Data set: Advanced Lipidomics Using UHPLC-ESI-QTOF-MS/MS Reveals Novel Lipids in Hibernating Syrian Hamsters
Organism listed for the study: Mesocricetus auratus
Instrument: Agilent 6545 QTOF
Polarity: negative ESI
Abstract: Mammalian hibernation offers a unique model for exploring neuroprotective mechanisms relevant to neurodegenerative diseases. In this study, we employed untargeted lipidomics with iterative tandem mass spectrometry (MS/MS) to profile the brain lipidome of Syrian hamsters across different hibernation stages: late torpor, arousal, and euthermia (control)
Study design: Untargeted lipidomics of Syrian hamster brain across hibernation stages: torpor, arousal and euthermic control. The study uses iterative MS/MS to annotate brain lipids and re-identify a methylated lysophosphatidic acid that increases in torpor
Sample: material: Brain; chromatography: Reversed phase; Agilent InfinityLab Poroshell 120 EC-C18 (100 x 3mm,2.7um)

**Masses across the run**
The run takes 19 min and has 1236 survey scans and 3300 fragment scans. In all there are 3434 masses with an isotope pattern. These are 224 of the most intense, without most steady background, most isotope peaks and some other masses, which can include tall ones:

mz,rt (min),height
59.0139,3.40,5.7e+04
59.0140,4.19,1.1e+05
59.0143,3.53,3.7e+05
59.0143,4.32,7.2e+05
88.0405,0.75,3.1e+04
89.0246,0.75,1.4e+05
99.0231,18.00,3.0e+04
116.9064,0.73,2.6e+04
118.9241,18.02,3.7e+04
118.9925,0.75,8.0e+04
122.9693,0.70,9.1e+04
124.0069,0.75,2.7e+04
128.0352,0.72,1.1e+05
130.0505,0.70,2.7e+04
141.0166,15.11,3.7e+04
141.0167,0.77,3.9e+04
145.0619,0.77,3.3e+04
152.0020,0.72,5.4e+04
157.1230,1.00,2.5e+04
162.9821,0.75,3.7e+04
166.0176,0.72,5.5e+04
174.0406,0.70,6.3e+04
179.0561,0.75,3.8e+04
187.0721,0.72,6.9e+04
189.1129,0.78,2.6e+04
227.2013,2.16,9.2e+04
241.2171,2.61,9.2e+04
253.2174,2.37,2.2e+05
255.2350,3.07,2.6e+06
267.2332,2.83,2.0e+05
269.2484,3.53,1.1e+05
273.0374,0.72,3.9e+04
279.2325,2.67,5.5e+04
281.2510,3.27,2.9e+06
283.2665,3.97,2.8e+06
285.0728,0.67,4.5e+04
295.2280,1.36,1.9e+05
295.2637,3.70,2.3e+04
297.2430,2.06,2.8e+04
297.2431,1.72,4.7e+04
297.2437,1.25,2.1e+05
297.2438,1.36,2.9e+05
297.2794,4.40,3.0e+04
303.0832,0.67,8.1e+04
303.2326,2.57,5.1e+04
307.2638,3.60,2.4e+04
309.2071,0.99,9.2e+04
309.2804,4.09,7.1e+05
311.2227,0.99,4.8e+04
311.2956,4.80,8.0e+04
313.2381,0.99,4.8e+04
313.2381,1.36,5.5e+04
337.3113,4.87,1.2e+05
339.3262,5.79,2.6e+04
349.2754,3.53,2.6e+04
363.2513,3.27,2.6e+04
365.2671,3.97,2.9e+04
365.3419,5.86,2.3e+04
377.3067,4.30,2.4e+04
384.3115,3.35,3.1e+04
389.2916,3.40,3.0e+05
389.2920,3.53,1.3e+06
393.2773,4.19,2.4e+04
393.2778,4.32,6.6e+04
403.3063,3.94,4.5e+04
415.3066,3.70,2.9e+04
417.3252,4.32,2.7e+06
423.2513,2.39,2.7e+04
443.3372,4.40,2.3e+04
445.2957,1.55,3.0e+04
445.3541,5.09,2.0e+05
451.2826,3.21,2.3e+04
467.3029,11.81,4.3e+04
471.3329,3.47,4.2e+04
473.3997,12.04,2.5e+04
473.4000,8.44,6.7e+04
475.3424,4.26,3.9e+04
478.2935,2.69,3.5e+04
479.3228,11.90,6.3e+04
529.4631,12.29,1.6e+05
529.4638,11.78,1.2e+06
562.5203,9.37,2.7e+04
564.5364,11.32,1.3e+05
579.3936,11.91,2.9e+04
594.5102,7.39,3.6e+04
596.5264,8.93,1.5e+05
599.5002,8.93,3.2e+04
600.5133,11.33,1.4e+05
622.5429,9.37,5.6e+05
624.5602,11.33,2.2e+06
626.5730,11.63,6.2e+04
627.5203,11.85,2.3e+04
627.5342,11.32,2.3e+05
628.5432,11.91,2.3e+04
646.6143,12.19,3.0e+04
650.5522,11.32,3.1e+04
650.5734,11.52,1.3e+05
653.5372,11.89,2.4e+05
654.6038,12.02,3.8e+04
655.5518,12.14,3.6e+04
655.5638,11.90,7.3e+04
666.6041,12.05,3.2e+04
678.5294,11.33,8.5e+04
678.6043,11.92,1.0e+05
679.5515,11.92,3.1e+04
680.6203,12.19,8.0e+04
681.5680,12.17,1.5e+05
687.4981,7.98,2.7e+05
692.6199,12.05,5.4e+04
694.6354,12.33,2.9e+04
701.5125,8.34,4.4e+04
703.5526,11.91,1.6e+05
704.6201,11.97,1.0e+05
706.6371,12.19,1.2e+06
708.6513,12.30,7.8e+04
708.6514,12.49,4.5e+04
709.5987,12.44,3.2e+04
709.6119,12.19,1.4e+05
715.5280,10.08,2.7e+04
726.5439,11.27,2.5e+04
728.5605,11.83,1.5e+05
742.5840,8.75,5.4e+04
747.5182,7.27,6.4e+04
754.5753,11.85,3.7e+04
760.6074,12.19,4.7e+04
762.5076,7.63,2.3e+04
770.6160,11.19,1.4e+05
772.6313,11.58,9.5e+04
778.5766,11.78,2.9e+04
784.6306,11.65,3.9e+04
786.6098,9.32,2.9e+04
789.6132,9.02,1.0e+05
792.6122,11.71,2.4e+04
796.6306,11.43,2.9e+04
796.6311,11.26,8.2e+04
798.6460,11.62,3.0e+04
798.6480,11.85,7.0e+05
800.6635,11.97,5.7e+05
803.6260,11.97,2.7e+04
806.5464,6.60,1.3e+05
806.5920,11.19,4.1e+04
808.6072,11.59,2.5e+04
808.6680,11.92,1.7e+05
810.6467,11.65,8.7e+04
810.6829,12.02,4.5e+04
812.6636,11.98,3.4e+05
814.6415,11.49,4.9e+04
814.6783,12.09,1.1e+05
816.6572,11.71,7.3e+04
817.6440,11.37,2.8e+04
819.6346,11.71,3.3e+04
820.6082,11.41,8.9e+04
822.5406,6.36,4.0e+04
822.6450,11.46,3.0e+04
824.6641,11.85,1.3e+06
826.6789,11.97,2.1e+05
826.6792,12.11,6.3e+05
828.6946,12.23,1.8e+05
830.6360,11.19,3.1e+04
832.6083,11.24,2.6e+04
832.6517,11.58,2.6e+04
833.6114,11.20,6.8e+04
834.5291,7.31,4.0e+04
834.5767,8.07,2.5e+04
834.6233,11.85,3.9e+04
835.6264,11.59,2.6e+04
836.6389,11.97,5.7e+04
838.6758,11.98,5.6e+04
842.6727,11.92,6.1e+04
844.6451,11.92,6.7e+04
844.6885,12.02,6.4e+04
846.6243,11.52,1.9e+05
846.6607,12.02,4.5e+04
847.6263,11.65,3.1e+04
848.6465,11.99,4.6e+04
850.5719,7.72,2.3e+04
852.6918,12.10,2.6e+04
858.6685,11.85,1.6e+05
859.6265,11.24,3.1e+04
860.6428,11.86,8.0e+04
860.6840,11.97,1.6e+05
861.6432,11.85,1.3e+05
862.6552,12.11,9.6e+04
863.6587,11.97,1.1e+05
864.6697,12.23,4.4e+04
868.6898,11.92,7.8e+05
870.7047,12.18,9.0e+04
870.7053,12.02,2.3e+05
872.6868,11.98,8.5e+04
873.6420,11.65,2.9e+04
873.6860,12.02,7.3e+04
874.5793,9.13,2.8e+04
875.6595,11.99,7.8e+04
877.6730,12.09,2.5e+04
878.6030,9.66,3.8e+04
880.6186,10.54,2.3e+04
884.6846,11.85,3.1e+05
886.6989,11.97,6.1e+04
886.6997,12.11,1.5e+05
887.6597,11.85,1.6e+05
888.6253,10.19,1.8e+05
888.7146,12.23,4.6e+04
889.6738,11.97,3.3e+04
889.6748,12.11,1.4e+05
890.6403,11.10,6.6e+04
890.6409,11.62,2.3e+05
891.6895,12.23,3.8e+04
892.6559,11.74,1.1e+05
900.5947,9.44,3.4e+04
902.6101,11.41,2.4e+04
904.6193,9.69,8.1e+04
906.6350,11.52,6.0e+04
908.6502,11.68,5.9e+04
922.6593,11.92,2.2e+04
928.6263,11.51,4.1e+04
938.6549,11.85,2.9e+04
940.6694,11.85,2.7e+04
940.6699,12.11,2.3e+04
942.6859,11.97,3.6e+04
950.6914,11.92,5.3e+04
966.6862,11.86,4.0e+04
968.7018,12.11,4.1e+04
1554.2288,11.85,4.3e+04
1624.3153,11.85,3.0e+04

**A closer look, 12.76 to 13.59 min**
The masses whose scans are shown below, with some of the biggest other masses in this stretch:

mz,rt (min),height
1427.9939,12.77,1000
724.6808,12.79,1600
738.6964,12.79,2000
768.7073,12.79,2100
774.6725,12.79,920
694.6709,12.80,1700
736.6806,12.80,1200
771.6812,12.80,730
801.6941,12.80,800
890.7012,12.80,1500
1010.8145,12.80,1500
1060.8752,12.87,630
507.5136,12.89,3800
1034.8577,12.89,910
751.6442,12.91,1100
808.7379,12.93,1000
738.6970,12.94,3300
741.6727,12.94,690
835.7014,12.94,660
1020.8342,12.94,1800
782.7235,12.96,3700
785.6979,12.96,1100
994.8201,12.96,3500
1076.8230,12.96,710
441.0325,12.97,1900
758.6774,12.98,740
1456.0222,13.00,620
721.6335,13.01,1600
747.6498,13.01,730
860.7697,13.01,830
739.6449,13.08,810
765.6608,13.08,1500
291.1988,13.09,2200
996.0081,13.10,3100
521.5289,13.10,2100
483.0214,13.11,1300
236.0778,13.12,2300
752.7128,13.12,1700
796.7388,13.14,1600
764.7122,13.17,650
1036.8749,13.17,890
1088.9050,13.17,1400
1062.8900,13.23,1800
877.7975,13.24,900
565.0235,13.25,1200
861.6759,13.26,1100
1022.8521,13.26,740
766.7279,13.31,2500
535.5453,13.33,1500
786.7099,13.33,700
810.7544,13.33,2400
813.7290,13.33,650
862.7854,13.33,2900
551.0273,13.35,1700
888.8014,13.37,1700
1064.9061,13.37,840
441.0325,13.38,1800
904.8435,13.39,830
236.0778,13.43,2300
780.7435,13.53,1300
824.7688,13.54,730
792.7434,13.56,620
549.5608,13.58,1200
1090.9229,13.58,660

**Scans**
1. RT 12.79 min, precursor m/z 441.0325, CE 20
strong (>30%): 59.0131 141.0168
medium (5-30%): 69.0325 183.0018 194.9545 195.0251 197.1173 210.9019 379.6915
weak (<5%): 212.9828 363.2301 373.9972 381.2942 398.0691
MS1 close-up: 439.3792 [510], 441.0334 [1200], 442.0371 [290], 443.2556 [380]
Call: Likely magnesium adduct ion: MgC16H16NO10Cl-.

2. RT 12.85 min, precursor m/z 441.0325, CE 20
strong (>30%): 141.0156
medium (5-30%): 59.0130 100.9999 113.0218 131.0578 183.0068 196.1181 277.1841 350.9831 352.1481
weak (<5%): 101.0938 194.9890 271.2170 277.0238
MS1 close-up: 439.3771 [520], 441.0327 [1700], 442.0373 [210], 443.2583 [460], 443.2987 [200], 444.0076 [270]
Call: Likely magnesium adduct ion: MgC16H16NO10Cl-.

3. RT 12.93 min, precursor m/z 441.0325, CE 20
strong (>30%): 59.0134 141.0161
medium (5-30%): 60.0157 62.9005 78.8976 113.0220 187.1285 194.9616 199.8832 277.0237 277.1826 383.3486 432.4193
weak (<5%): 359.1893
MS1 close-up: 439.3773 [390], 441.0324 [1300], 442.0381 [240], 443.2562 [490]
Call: Likely magnesium adduct ion: MgC16H16NO10Cl-.

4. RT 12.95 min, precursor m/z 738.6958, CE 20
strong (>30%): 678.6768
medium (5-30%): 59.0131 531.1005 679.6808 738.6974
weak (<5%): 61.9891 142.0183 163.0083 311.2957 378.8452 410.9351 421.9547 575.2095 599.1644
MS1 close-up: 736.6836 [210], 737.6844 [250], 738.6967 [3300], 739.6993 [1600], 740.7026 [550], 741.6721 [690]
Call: Probably Cer 44:0;O2, C44H89NO3, as [M+CH3COO]-.
Peaks:
m/z 59.0131 C2H3O2-
m/z 678.6768 C44H88NO3-
m/z 738.6974 precursor

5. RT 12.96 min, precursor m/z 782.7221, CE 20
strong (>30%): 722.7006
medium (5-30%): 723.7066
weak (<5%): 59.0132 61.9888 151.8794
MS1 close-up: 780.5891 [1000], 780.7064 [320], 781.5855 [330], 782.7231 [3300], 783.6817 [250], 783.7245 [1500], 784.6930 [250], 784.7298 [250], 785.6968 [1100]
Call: Probably Cer 46:0;O3, C46H93NO4, as [M+CH3COO]-.
Peaks:
m/z 59.0132 C2H3O2-
m/z 722.7006 C46H92NO4-

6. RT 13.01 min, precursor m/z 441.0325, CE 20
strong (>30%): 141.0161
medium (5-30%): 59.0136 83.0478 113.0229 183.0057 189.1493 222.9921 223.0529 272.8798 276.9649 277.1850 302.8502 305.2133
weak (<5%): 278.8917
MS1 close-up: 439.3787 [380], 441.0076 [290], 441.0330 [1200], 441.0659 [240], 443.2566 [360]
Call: Likely magnesium adduct ion: MgC16H16NO10Cl-.

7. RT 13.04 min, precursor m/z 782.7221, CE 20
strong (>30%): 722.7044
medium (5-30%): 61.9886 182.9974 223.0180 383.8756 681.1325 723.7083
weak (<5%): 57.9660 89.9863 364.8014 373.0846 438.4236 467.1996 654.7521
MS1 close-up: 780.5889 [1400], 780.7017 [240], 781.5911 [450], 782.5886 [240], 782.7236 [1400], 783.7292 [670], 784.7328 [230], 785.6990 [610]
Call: Probably Cer 46:0;O3, C46H93NO4, as [M+CH3COO]-.
Peaks:
m/z 722.7044 C46H92NO4-

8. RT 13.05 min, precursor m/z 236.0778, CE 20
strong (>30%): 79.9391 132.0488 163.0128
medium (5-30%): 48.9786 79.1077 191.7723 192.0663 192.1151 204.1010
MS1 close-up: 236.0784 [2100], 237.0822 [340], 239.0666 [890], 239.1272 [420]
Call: Formula candidates: C9H18NO2S2- 0.39. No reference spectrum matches.

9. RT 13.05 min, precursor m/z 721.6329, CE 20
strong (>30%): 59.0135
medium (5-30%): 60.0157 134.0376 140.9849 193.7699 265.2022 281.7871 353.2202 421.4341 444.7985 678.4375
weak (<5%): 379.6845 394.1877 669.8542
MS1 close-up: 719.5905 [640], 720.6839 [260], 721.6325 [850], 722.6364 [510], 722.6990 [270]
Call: Tentative composition C45H85O6-.
Peaks:
m/z 59.0135 C2H3O2-
m/z 134.0376 C8H6O2-•
m/z 265.2022 C13H29O5-

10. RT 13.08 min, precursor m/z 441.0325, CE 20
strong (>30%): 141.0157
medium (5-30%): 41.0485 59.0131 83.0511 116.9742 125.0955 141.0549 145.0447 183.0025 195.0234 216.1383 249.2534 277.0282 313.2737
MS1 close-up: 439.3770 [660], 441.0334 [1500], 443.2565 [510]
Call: Likely magnesium adduct ion: MgC16H16NO10Cl-.

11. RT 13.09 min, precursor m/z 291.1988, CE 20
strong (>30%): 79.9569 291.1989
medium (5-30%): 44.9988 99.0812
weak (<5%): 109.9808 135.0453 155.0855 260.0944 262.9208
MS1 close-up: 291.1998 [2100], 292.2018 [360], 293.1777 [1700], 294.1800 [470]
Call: Low-mass fragments fit 99.0812 C6H11O-. Formula candidates: C15H31O3S- 0.36. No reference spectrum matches.

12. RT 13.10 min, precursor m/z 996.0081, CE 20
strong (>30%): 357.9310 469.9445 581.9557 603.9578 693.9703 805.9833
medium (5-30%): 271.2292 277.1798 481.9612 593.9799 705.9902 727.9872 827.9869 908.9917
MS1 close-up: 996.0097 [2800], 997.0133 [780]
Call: Formula: undetermined. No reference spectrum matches.

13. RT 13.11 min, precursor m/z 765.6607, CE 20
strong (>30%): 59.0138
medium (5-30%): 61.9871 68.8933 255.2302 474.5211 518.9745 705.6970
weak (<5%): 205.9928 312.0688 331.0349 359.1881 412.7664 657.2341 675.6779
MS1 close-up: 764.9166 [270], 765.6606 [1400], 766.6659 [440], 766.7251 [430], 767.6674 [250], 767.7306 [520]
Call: Tentative composition C47H89O7-.
Peaks:
m/z 59.0138 C2H3O2-

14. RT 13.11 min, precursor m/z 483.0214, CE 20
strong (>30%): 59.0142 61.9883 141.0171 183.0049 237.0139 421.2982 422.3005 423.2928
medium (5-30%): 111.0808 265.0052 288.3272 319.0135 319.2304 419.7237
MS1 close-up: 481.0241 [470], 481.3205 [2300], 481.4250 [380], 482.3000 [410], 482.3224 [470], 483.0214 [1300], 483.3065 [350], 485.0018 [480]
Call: Low-mass fragments fit 59.0142 C2H3O2-. Formula: undetermined. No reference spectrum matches.

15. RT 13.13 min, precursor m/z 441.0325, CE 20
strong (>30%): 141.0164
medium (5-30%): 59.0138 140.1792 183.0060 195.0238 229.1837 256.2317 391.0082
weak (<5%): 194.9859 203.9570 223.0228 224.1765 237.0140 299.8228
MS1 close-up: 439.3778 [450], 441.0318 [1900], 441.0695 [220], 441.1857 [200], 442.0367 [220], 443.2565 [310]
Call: Likely magnesium adduct ion: MgC16H16NO10Cl-.

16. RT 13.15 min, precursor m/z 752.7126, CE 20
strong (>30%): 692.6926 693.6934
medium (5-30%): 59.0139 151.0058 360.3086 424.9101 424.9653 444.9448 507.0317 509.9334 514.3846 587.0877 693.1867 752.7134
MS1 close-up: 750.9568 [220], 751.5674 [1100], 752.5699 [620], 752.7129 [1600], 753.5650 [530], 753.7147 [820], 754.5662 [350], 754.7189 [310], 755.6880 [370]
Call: Probably Cer 45:0;O2, C45H91NO3, as [M+CH3COO]-.

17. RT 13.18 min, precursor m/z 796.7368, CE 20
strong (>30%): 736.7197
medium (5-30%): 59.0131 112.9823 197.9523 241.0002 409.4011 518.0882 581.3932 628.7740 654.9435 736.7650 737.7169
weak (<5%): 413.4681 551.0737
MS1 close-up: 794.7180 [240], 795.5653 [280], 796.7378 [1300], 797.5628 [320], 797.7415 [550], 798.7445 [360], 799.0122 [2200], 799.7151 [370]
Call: Probably Cer 47:0;O3, C47H95NO4, as [M+CH3COO]-.
Peaks:
m/z 59.0131 C2H3O2-
m/z 736.7197 C47H94NO4-

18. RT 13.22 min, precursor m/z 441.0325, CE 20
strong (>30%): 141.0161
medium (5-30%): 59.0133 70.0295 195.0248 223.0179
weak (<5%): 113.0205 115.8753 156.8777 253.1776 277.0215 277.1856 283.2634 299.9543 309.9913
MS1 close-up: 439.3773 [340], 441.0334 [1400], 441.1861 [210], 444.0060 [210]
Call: Low-mass fragments fit 70.0295 C3H4NO-, 59.0133 C2H3O2-. Formula: undetermined. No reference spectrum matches.

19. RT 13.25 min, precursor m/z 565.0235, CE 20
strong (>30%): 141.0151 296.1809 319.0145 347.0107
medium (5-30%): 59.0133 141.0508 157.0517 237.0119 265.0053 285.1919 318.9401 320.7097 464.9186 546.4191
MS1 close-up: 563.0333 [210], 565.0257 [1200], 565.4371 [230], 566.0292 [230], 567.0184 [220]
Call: Low-mass fragments fit 157.0517 C8H5N4-, 59.0133 C2H3O2-. Formula: undetermined. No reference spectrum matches.

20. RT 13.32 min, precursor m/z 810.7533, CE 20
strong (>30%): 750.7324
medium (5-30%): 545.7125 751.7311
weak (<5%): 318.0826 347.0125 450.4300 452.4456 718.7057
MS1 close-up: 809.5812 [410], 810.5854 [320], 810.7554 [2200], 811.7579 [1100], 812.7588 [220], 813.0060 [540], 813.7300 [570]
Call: Probably Cer 48:0;O3, C48H97NO4, as [M+CH3COO]-.
Peaks:
m/z 750.7324 C48H96NO4-

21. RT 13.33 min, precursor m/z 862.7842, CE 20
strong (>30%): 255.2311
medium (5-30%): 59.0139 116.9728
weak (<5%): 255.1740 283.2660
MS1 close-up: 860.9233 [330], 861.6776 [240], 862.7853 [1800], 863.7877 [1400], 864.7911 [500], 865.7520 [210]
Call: Tentative composition C54H104NO6-.

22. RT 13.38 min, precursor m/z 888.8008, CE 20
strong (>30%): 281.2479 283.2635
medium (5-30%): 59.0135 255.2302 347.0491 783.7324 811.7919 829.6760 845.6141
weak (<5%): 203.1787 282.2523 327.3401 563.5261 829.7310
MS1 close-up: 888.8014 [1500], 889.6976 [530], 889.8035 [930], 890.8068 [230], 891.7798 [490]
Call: Tentative composition C56H106NO6-.
Peaks:
m/z 59.0135 C2H3O2-
m/z 281.2479 C18H33O2-
m/z 283.2635 C18H35O2-
m/z 811.7919 C55H103O3-
m/z 829.7310 C53H97O6-

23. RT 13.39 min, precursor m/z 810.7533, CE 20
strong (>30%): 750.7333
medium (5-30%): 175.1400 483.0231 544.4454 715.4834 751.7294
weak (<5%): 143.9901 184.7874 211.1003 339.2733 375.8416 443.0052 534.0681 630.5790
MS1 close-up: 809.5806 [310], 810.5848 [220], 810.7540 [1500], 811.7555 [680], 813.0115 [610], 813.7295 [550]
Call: Probably Cer 48:0;O3, C48H97NO4, as [M+CH3COO]-.
Peaks:
m/z 750.7333 C48H96NO4-

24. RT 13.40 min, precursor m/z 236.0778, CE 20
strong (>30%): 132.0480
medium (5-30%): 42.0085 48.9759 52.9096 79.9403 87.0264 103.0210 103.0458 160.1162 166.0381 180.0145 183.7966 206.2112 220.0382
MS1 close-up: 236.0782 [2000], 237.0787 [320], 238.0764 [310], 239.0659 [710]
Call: Losses from the precursor: C4H8 to 180.0145. Formula candidates: C9H18NO2S2- 0.24. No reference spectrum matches.

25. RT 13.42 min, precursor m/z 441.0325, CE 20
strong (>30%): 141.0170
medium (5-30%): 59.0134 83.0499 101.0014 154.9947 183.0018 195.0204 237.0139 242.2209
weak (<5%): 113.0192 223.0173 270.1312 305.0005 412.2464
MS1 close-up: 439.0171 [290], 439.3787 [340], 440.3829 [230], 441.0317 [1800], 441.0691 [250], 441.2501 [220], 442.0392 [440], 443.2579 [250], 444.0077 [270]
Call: Likely magnesium adduct ion: MgC16H16NO10Cl-.

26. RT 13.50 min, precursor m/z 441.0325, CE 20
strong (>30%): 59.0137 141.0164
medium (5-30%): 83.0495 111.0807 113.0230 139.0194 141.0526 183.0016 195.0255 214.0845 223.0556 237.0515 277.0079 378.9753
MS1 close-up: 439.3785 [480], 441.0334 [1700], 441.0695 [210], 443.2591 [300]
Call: Likely magnesium adduct ion: MgC16H16NO10Cl-.

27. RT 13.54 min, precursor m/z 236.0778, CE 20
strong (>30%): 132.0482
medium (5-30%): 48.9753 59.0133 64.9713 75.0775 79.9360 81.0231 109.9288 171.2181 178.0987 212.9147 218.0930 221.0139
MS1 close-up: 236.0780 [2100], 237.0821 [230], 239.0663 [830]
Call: Low-mass fragments fit 59.0133 C2H3O2-. Formula candidates: C9H18NO2S2- 0.11. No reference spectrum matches.

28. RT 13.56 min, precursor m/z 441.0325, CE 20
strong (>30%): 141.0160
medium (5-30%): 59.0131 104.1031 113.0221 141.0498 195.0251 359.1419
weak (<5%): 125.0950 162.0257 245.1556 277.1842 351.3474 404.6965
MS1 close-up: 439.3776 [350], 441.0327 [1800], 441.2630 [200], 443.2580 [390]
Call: Likely magnesium adduct ion: MgC16H16NO10Cl-.

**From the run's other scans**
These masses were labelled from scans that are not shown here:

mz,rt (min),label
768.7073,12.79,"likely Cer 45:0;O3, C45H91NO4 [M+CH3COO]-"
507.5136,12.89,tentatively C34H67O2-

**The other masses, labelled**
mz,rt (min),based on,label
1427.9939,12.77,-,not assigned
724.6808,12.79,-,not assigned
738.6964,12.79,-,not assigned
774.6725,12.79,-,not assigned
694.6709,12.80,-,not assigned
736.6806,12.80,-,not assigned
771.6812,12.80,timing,probably [M+NO3]- of the molecule that gives 768.7073 (likely Cer 45:0;O3)
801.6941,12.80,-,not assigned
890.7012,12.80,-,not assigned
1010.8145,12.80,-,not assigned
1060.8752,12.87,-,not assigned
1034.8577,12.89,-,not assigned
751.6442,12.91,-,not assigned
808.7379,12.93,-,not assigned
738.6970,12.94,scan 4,"likely Cer 44:0;O2, C44H89NO3 [M+CH3COO]-"
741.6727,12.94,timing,probably [M+NO3]- of the molecule that gives 738.6970 (likely Cer 44:0;O2)
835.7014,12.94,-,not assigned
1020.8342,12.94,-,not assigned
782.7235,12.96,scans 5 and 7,"likely Cer 46:0;O3, C46H93NO4 [M+CH3COO]-"
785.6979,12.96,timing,probably [M+NO3]- of the molecule that gives 782.7235 (likely Cer 46:0;O3)
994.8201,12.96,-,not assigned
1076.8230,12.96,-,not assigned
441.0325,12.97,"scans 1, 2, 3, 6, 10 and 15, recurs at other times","probably a magnesium adduct ion (perhaps background, or a peak's tail)"
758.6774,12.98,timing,probably [M+Cl]- of the molecule that gives 782.7235 (likely Cer 46:0;O3)
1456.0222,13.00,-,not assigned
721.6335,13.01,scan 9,tentatively C45H85O6-
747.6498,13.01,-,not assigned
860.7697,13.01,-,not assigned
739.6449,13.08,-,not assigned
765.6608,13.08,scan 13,tentatively C47H89O7-
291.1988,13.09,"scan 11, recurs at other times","not assigned (perhaps background, or a peak's tail)"
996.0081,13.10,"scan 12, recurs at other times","not assigned (perhaps background, or a peak's tail)"
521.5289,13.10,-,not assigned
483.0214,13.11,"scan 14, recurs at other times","not assigned (perhaps background, or a peak's tail)"
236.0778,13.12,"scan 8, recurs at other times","not assigned (perhaps background, or a peak's tail)"
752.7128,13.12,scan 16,"likely Cer 45:0;O2, C45H91NO3 [M+CH3COO]-"
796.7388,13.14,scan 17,"likely Cer 47:0;O3, C47H95NO4 [M+CH3COO]-"
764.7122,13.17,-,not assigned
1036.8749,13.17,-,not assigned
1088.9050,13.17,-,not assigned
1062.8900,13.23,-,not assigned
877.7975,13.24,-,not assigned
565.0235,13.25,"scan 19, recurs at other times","not assigned (perhaps background, or a peak's tail)"
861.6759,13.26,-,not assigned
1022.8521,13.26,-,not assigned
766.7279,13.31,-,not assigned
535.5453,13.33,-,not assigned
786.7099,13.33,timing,probably [M+Cl]- of the molecule that gives 810.7544 (likely Cer 48:0;O3)
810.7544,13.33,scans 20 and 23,"likely Cer 48:0;O3, C48H97NO4 [M+CH3COO]-"
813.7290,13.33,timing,probably [M+NO3]- of the molecule that gives 810.7544 (likely Cer 48:0;O3)
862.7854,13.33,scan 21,tentatively C54H104NO6-
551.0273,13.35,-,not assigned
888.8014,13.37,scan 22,tentatively C56H106NO6-
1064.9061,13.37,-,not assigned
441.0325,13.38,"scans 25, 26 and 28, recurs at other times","probably a magnesium adduct ion (perhaps background, or a peak's tail)"
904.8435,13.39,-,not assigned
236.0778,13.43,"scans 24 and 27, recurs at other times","not assigned (perhaps background, or a peak's tail)"
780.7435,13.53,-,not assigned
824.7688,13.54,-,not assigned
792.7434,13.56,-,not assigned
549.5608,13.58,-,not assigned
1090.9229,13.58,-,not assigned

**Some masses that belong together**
- At 12.79 min, 2 masses probably come from one molecule, likely Cer 45:0;O3 (C45H91NO4): 768.7073 [M+CH3COO]- and 771.6812 [M+NO3]-.
- At 12.94 min, 2 masses probably come from one molecule, likely Cer 44:0;O2 (C44H89NO3): 738.6970 [M+CH3COO]- and 741.6727 [M+NO3]-.
- At 12.96 min, 3 masses probably come from one molecule, likely Cer 46:0;O3 (C46H93NO4): 782.7235 [M+CH3COO]-, 758.6774 [M+Cl]- and 785.6979 [M+NO3]-.
- At 13.33 min, 3 masses probably come from one molecule, likely Cer 48:0;O3 (C48H97NO4): 810.7544 [M+CH3COO]-, 786.7099 [M+Cl]- and 813.7290 [M+NO3]-.